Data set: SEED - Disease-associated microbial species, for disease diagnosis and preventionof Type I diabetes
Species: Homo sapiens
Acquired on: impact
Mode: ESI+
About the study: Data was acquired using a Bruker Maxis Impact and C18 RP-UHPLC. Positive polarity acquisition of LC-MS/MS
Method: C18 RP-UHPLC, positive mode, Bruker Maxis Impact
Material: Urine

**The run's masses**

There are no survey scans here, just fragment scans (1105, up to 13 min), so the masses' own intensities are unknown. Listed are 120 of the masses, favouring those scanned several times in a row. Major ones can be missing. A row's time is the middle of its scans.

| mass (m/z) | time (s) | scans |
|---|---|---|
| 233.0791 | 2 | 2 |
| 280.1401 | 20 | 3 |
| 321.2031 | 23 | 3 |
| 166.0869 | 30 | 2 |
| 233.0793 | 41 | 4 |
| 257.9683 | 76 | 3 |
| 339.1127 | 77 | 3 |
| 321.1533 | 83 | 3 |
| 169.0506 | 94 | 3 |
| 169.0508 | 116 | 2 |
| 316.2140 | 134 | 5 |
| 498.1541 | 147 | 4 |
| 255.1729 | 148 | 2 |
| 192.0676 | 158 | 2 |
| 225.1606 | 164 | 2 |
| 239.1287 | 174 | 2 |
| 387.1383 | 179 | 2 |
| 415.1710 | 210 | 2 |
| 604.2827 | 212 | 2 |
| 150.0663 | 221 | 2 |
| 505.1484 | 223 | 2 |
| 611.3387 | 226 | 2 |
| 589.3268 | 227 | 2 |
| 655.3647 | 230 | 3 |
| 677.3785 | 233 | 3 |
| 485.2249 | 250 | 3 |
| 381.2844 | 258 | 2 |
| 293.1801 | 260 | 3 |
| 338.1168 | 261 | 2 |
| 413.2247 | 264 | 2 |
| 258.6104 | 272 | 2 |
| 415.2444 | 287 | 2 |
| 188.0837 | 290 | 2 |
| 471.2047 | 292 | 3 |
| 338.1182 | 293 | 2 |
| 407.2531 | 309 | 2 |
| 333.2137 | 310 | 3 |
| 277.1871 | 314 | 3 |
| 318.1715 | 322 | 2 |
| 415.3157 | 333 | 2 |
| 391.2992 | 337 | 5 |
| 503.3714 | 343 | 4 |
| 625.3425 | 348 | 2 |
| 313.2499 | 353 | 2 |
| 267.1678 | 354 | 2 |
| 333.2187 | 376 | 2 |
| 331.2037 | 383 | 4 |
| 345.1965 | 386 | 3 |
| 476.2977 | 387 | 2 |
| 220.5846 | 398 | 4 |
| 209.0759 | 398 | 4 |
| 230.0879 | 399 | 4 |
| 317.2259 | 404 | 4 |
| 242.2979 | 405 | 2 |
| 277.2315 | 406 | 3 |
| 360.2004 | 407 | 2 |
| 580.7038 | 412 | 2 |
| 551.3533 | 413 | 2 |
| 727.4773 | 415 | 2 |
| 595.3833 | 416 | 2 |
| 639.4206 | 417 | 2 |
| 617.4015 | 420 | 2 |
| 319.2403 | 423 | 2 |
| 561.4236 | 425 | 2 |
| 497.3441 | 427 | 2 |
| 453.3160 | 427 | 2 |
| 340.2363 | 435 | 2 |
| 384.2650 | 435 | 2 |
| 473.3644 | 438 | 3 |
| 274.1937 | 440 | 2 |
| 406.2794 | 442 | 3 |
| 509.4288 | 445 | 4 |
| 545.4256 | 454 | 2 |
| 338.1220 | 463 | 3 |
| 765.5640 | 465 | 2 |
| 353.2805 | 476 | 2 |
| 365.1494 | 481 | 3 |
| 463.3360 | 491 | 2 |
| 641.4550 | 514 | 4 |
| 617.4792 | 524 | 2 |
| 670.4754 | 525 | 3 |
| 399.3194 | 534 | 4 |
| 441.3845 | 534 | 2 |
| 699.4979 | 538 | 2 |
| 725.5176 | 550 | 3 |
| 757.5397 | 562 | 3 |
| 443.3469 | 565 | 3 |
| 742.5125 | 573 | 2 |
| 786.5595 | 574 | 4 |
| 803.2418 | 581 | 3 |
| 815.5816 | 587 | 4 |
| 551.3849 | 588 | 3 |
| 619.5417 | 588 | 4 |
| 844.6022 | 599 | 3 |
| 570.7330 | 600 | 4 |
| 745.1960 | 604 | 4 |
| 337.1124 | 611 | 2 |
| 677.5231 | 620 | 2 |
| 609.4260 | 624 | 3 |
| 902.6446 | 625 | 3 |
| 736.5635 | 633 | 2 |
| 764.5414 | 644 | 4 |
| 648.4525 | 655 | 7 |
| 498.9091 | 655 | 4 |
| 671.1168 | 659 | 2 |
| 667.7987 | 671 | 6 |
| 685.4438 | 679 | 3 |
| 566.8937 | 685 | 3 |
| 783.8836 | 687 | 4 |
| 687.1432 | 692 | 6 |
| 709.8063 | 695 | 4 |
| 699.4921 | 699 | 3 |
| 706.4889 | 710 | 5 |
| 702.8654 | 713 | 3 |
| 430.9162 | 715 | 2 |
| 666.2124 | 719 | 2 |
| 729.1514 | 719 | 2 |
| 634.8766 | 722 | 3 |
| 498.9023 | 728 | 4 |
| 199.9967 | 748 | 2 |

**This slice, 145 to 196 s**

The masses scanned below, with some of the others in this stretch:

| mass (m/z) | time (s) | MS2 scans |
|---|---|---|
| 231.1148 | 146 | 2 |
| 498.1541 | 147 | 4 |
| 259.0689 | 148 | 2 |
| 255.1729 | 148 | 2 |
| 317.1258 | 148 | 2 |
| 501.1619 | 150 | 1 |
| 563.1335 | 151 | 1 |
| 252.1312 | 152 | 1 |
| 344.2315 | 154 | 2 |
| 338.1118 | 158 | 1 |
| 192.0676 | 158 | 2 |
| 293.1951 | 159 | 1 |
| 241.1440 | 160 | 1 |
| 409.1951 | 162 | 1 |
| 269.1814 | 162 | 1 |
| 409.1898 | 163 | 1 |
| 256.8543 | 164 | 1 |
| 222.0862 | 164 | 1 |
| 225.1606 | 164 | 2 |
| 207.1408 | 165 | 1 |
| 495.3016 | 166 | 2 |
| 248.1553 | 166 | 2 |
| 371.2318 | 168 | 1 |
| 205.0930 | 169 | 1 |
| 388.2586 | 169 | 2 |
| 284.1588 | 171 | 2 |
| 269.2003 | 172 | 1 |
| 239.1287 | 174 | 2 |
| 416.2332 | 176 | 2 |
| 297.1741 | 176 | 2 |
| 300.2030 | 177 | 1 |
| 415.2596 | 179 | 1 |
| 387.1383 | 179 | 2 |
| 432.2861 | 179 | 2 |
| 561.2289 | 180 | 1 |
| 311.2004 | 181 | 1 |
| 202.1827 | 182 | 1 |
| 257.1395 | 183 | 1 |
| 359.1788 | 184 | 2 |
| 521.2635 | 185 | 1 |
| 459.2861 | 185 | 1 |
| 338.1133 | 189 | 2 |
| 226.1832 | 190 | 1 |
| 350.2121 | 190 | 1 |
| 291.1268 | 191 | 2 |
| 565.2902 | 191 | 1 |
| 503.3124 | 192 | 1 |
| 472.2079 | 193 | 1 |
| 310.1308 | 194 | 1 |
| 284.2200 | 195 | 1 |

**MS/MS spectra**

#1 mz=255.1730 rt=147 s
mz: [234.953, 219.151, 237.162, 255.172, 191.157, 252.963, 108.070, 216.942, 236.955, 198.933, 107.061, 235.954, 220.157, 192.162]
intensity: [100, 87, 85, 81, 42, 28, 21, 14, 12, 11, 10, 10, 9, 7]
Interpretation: Composition C13H23N2O3+; not identified further. This scan alone may not settle the call.

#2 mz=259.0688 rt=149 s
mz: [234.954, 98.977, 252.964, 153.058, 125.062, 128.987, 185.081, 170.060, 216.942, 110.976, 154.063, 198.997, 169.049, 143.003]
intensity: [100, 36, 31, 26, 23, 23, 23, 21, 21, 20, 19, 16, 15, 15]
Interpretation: Likely calcium adduct ion: CaC8H17N3O2S+. Confidence 0.54.

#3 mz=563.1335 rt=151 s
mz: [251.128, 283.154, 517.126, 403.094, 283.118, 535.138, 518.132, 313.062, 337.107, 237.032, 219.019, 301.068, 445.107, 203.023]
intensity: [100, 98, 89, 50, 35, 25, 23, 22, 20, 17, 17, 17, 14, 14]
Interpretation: Mass differences fit CO to 535.138, CH2O2 to 517.126. Tentative formulas, best first: C26H28O12P+, score 0.11. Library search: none.

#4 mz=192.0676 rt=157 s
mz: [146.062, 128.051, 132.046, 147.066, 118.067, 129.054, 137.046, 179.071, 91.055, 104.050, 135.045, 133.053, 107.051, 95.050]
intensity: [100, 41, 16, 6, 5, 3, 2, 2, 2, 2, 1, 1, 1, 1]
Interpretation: [M+H]+ of C7H13NO3S; best candidate, uncertain: N-acetyl-dl-methionine, CSCCC(NC(C)=O)C(=O)O. Confidence 0.52. Likely class: Carboxylic acids and derivatives.
Peak assignments: 118.067 C5H12NS+ loss of C2H2O3; 146.062 C6H12NOS+ loss of CH2O2
Ranked candidates for C7H13NO3S [M+H]+: N-acetyl-dl-methionine, CSCCC(NC(C)=O)C(=O)O: 0.52; CC(=O)CNC(CCS)C(=O)O: 0.05; something else: 0.43

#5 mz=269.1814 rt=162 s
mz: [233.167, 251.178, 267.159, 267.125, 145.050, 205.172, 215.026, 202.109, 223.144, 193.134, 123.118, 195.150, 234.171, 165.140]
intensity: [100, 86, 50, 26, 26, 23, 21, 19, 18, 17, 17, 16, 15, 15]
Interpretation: Fragments with one fitting formula: 165.140 C10H17N2+, 123.118 C9H15+. Formula: undetermined. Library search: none.

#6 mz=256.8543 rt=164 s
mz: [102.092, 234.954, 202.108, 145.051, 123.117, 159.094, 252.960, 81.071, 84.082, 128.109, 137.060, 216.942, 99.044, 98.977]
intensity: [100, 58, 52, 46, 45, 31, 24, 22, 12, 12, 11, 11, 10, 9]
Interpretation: Formula: undetermined. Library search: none.

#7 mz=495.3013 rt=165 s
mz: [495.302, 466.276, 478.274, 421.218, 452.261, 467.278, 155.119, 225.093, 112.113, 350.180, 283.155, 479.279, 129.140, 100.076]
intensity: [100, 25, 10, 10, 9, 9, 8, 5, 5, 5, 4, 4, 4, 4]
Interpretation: Ion C28H39N4O4+, likely [M+H]+ of C28H38N4O4; structure open. Confidence 0.77.
Peak assignments: 100.076 C5H10NO+; 112.113 C7H14N+; 129.140 C7H17N2+; 155.119 C8H15N2O+; 225.093 C15H13O2+; 283.155 C16H19N4O+; 466.276 C27H36N3O4+ loss of CH3N; 478.274 C28H36N3O4+ loss of NH3; 495.302 C28H39N4O4+ (precursor)
Ranked candidates for C28H38N4O4 [M+H]+: O=C1CC2NCCCNCCCCN(CCCN1)C(=O)CCc1ccc(O)c(c1)Oc1ccc2cc1 (in silico): 0.17; something else: 0.83

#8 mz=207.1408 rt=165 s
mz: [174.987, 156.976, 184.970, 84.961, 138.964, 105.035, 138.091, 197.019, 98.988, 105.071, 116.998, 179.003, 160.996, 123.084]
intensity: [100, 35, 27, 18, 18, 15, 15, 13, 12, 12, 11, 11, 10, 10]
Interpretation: Tentative composition C13H19O2+. Much of the strong signal is not assigned to this ion.

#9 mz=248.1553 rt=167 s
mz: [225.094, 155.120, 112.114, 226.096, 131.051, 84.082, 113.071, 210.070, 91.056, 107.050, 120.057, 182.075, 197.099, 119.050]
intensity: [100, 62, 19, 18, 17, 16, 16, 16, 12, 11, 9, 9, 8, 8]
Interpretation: Fragments with one fitting formula: 112.114 C7H14N+, 84.082 C5H10N+. Formula: undetermined. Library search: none.

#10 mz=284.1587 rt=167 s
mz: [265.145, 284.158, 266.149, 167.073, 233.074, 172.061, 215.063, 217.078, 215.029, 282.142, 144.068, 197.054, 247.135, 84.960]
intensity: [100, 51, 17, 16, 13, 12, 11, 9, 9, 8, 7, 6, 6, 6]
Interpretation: Tentative formulas, best first: C13H22N3O4+, score 0.51. If right, neutral C13H21N3O4, [M+H]+. Assuming C13H22N3O4+: peaks explained: 197.054 C8H9N2O4+, 172.061 C7H10NO4+. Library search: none.

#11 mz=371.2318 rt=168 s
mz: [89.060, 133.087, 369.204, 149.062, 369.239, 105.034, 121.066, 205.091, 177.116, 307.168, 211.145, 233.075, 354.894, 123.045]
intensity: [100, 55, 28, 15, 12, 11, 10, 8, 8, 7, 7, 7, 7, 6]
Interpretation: [M+H]+ of C16H34O9; best candidate, uncertain: Octaethylene glycol, OCCOCCOCCOCCOCCOCCOCCOCCO. This scan alone may not settle the call. Confidence 0.62.
Peak assignments: 89.060 C4H9O2+; 105.034 C7H5O+; 121.066 C8H9O+; 123.045 C7H7O2+; 133.087 C6H13O3+
Ranked candidates for C16H34O9 [M+H]+: Octaethylene glycol, OCCOCCOCCOCCOCCOCCOCCOCCO: 0.62; something else: 0.38

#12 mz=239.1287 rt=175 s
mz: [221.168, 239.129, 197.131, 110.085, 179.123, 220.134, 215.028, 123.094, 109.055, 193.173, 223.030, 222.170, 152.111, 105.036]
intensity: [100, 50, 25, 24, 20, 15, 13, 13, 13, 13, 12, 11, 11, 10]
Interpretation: Tentative composition C13H19O4+. This scan alone may not settle the call. Much of the strong signal is not assigned to this ion.

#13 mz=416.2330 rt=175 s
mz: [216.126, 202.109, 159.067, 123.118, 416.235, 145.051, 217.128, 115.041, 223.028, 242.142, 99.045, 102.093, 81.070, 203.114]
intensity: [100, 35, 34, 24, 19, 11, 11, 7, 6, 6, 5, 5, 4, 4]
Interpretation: Ion C20H34NO8+, likely [M+H]+ of C20H33NO8; structure open.

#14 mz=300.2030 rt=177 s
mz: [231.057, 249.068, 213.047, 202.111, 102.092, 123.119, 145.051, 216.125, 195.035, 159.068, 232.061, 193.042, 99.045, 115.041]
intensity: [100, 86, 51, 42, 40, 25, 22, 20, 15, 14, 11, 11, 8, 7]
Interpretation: Fragments with one fitting formula: 123.119 C9H15+. Formula: undetermined. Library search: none.

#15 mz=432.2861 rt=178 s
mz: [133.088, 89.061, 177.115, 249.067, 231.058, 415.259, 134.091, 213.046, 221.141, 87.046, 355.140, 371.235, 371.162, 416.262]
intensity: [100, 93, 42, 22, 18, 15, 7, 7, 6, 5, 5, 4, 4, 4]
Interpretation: Tentative composition C18H42NO10+. This scan alone may not settle the call. Confidence 0.79.
Peak assignments: 87.046 C4H7O2+; 89.061 C4H9O2+; 133.088 C6H13O3+; 221.141 C10H21O5+

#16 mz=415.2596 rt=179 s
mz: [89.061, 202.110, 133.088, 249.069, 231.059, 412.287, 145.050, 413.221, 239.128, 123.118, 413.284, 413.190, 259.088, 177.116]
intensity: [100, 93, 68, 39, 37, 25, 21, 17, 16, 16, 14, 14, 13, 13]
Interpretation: Fragments with one fitting formula: 123.118 C9H15+, 89.061 C4H9O2+. Formula: undetermined. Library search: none.

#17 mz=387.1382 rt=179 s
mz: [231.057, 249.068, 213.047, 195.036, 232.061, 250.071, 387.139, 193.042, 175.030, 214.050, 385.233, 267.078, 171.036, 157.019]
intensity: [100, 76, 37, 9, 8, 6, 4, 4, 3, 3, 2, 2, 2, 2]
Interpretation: Likely metal adduct ion. Confidence 0.60.

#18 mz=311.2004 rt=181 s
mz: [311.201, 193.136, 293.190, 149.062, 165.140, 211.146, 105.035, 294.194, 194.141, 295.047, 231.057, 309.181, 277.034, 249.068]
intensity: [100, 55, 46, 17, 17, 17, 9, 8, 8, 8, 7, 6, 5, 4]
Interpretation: Mass differences fit H2O to 293.190, C6H10O4 to 165.140. Fragments with one fitting formula: 165.140 C10H17N2+. Formula: undetermined. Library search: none.

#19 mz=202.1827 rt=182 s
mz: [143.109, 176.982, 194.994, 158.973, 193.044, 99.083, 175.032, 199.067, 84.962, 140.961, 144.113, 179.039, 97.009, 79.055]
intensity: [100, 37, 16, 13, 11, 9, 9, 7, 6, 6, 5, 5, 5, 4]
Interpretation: Composition C11H24NO2+; not identified further. This scan alone may not settle the call. Much of the strong signal is not assigned to this ion.

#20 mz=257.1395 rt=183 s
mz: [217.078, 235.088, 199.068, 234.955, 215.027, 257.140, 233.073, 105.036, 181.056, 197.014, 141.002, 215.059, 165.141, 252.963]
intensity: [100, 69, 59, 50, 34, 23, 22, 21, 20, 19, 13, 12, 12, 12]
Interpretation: Fragments with one fitting formula: 165.141 C10H17N2+. Formula: undetermined. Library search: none.

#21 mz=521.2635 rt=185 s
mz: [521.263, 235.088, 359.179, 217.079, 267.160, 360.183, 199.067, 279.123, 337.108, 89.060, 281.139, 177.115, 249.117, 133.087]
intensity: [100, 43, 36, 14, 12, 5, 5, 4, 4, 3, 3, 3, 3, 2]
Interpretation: Tentative composition C22H42NaO12+. This ion alone may not settle the call.

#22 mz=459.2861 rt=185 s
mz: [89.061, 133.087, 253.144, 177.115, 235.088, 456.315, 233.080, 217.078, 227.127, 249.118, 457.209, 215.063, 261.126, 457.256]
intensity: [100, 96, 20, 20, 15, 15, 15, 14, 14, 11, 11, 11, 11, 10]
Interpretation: Likely decaethylene glycol, OCCOCCOCCOCCOCCOCCOCCOCCOCCOCCO (C20H42O11, [M+H]+). This scan alone may not settle the call. Confidence 0.76.
Peak assignments: 89.061 C4H9O2+ (*CCOCCO); 133.087 C6H13O3+ (*CCOCCOCCO); 227.127 C12H19O4+; 233.080 C13H13O4+
Ranked candidates for C20H42O11 [M+H]+: decaethylene glycol, OCCOCCOCCOCCOCCOCCOCCOCCOCCOCCO: 0.76; something else: 0.24

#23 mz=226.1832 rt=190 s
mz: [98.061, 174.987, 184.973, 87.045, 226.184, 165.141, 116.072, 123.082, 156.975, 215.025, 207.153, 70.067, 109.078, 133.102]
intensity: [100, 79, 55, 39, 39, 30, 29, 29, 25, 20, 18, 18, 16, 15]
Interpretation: Composition C13H24NO2+; not identified further. This scan alone may not settle the call.

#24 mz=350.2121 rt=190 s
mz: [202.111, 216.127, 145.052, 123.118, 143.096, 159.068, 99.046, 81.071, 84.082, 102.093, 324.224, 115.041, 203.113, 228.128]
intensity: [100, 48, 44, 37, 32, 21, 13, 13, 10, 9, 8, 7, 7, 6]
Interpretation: Tentative composition C18H28N3O4+. This spectrum alone may not be enough to confirm it. Confidence 0.57.
Peak assignments: 81.071 C6H9+; 84.082 C5H10N+; 99.046 C5H7O2+; 102.093 C5H12NO+; 123.118 C9H15+

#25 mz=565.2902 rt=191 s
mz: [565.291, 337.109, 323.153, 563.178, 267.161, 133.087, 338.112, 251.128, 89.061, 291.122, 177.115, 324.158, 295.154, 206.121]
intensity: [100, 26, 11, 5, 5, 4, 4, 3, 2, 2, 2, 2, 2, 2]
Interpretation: Ion C24H46NaO13+, likely [M+Na]+ of C24H46O13; structure open. This ion alone may not settle the call. Confidence 0.81.
Peak assignments: 89.061 C4H9O2+; 133.087 C6H13O3+; 267.161 C15H23O4+

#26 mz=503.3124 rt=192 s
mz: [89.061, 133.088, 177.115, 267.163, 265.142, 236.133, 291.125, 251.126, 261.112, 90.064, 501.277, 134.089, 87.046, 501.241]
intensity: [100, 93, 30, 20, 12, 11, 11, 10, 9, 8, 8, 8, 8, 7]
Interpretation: Composition C22H47O12+; not identified further. This scan alone may not settle the call. Much of the strong signal is not assigned to this ion.

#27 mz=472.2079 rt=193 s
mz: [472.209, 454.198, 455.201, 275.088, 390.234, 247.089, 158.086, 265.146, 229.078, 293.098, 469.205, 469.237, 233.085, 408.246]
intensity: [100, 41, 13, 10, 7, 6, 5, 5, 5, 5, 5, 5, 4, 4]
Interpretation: Mass differences fit H2O to 454.198. Formula: undetermined. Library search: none.

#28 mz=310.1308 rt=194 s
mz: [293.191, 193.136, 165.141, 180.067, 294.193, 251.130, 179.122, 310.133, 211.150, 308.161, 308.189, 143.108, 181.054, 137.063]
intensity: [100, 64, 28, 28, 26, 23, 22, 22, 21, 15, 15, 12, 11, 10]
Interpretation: Formula: undetermined. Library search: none.

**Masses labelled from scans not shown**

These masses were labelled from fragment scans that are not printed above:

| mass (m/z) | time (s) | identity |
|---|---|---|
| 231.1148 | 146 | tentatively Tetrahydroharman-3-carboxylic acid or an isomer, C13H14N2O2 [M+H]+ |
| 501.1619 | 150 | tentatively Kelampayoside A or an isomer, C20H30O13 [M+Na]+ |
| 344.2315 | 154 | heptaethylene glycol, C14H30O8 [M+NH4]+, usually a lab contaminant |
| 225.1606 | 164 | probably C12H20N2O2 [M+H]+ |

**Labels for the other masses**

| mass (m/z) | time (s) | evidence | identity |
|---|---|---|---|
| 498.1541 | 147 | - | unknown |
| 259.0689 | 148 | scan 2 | probably a calcium adduct ion |
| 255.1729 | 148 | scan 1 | probably C13H23N2O3+ |
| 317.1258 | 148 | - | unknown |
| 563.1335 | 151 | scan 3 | unknown |
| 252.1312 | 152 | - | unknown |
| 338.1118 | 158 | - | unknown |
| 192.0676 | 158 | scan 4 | tentatively N-acetyl-dl-methionine, C7H13NO3S [M+H]+ |
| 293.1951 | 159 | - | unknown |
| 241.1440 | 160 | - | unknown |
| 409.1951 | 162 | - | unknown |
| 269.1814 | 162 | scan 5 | unknown |
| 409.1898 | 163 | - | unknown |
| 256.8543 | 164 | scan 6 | unknown |
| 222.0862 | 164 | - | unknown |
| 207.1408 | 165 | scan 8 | tentatively C13H19O2+ (the spectrum may be mixed) |
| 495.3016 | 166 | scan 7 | probably C28H38N4O4 [M+H]+ |
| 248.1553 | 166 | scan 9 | unknown |
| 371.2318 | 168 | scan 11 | tentatively Octaethylene glycol, C16H34O9 [M+H]+, usually a lab contaminant |
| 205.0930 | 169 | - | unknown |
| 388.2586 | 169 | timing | probably [M+NH4]+ of the molecule that gives 371.2318 (tentatively Octaethylene glycol), usually a lab contaminant |
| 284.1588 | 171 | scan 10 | unknown |
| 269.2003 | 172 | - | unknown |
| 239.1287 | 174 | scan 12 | tentatively C13H19O4+ (the spectrum may be mixed) |
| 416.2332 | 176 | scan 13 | probably C20H33NO8 [M+H]+ |
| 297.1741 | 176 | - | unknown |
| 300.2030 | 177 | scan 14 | unknown |
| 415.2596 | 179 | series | likely an ethoxylated polymer, one of a series with steps of C2H4O |
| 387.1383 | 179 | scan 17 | probably a metal adduct ion |
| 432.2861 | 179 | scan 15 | tentatively C18H42NO10+ |
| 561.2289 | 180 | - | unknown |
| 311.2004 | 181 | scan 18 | unknown |
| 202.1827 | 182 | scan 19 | probably C11H24NO2+ (the spectrum may be mixed) |
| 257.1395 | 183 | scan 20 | unknown |
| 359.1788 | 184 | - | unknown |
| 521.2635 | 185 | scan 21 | tentatively C22H42NaO12+ |
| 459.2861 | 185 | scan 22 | likely decaethylene glycol, C20H42O11 [M+H]+, usually a lab contaminant |
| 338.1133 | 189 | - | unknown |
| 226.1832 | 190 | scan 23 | probably C13H24NO2+ |
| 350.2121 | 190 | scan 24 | tentatively C18H28N3O4+ |
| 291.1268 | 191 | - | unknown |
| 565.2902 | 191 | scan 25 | probably C24H46O13 [M+Na]+ |
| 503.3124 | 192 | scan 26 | probably C22H47O12+ (the spectrum may be mixed), in a PEG-type series, so probably a contaminant |
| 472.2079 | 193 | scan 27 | unknown |
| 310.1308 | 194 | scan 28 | unknown |
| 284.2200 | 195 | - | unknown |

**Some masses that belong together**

- At 168 s, 2 masses probably come from one molecule, tentatively Octaethylene glycol (C16H34O9), usually a lab contaminant: 371.2318 [M+H]+ and 388.2586 [M+NH4]+.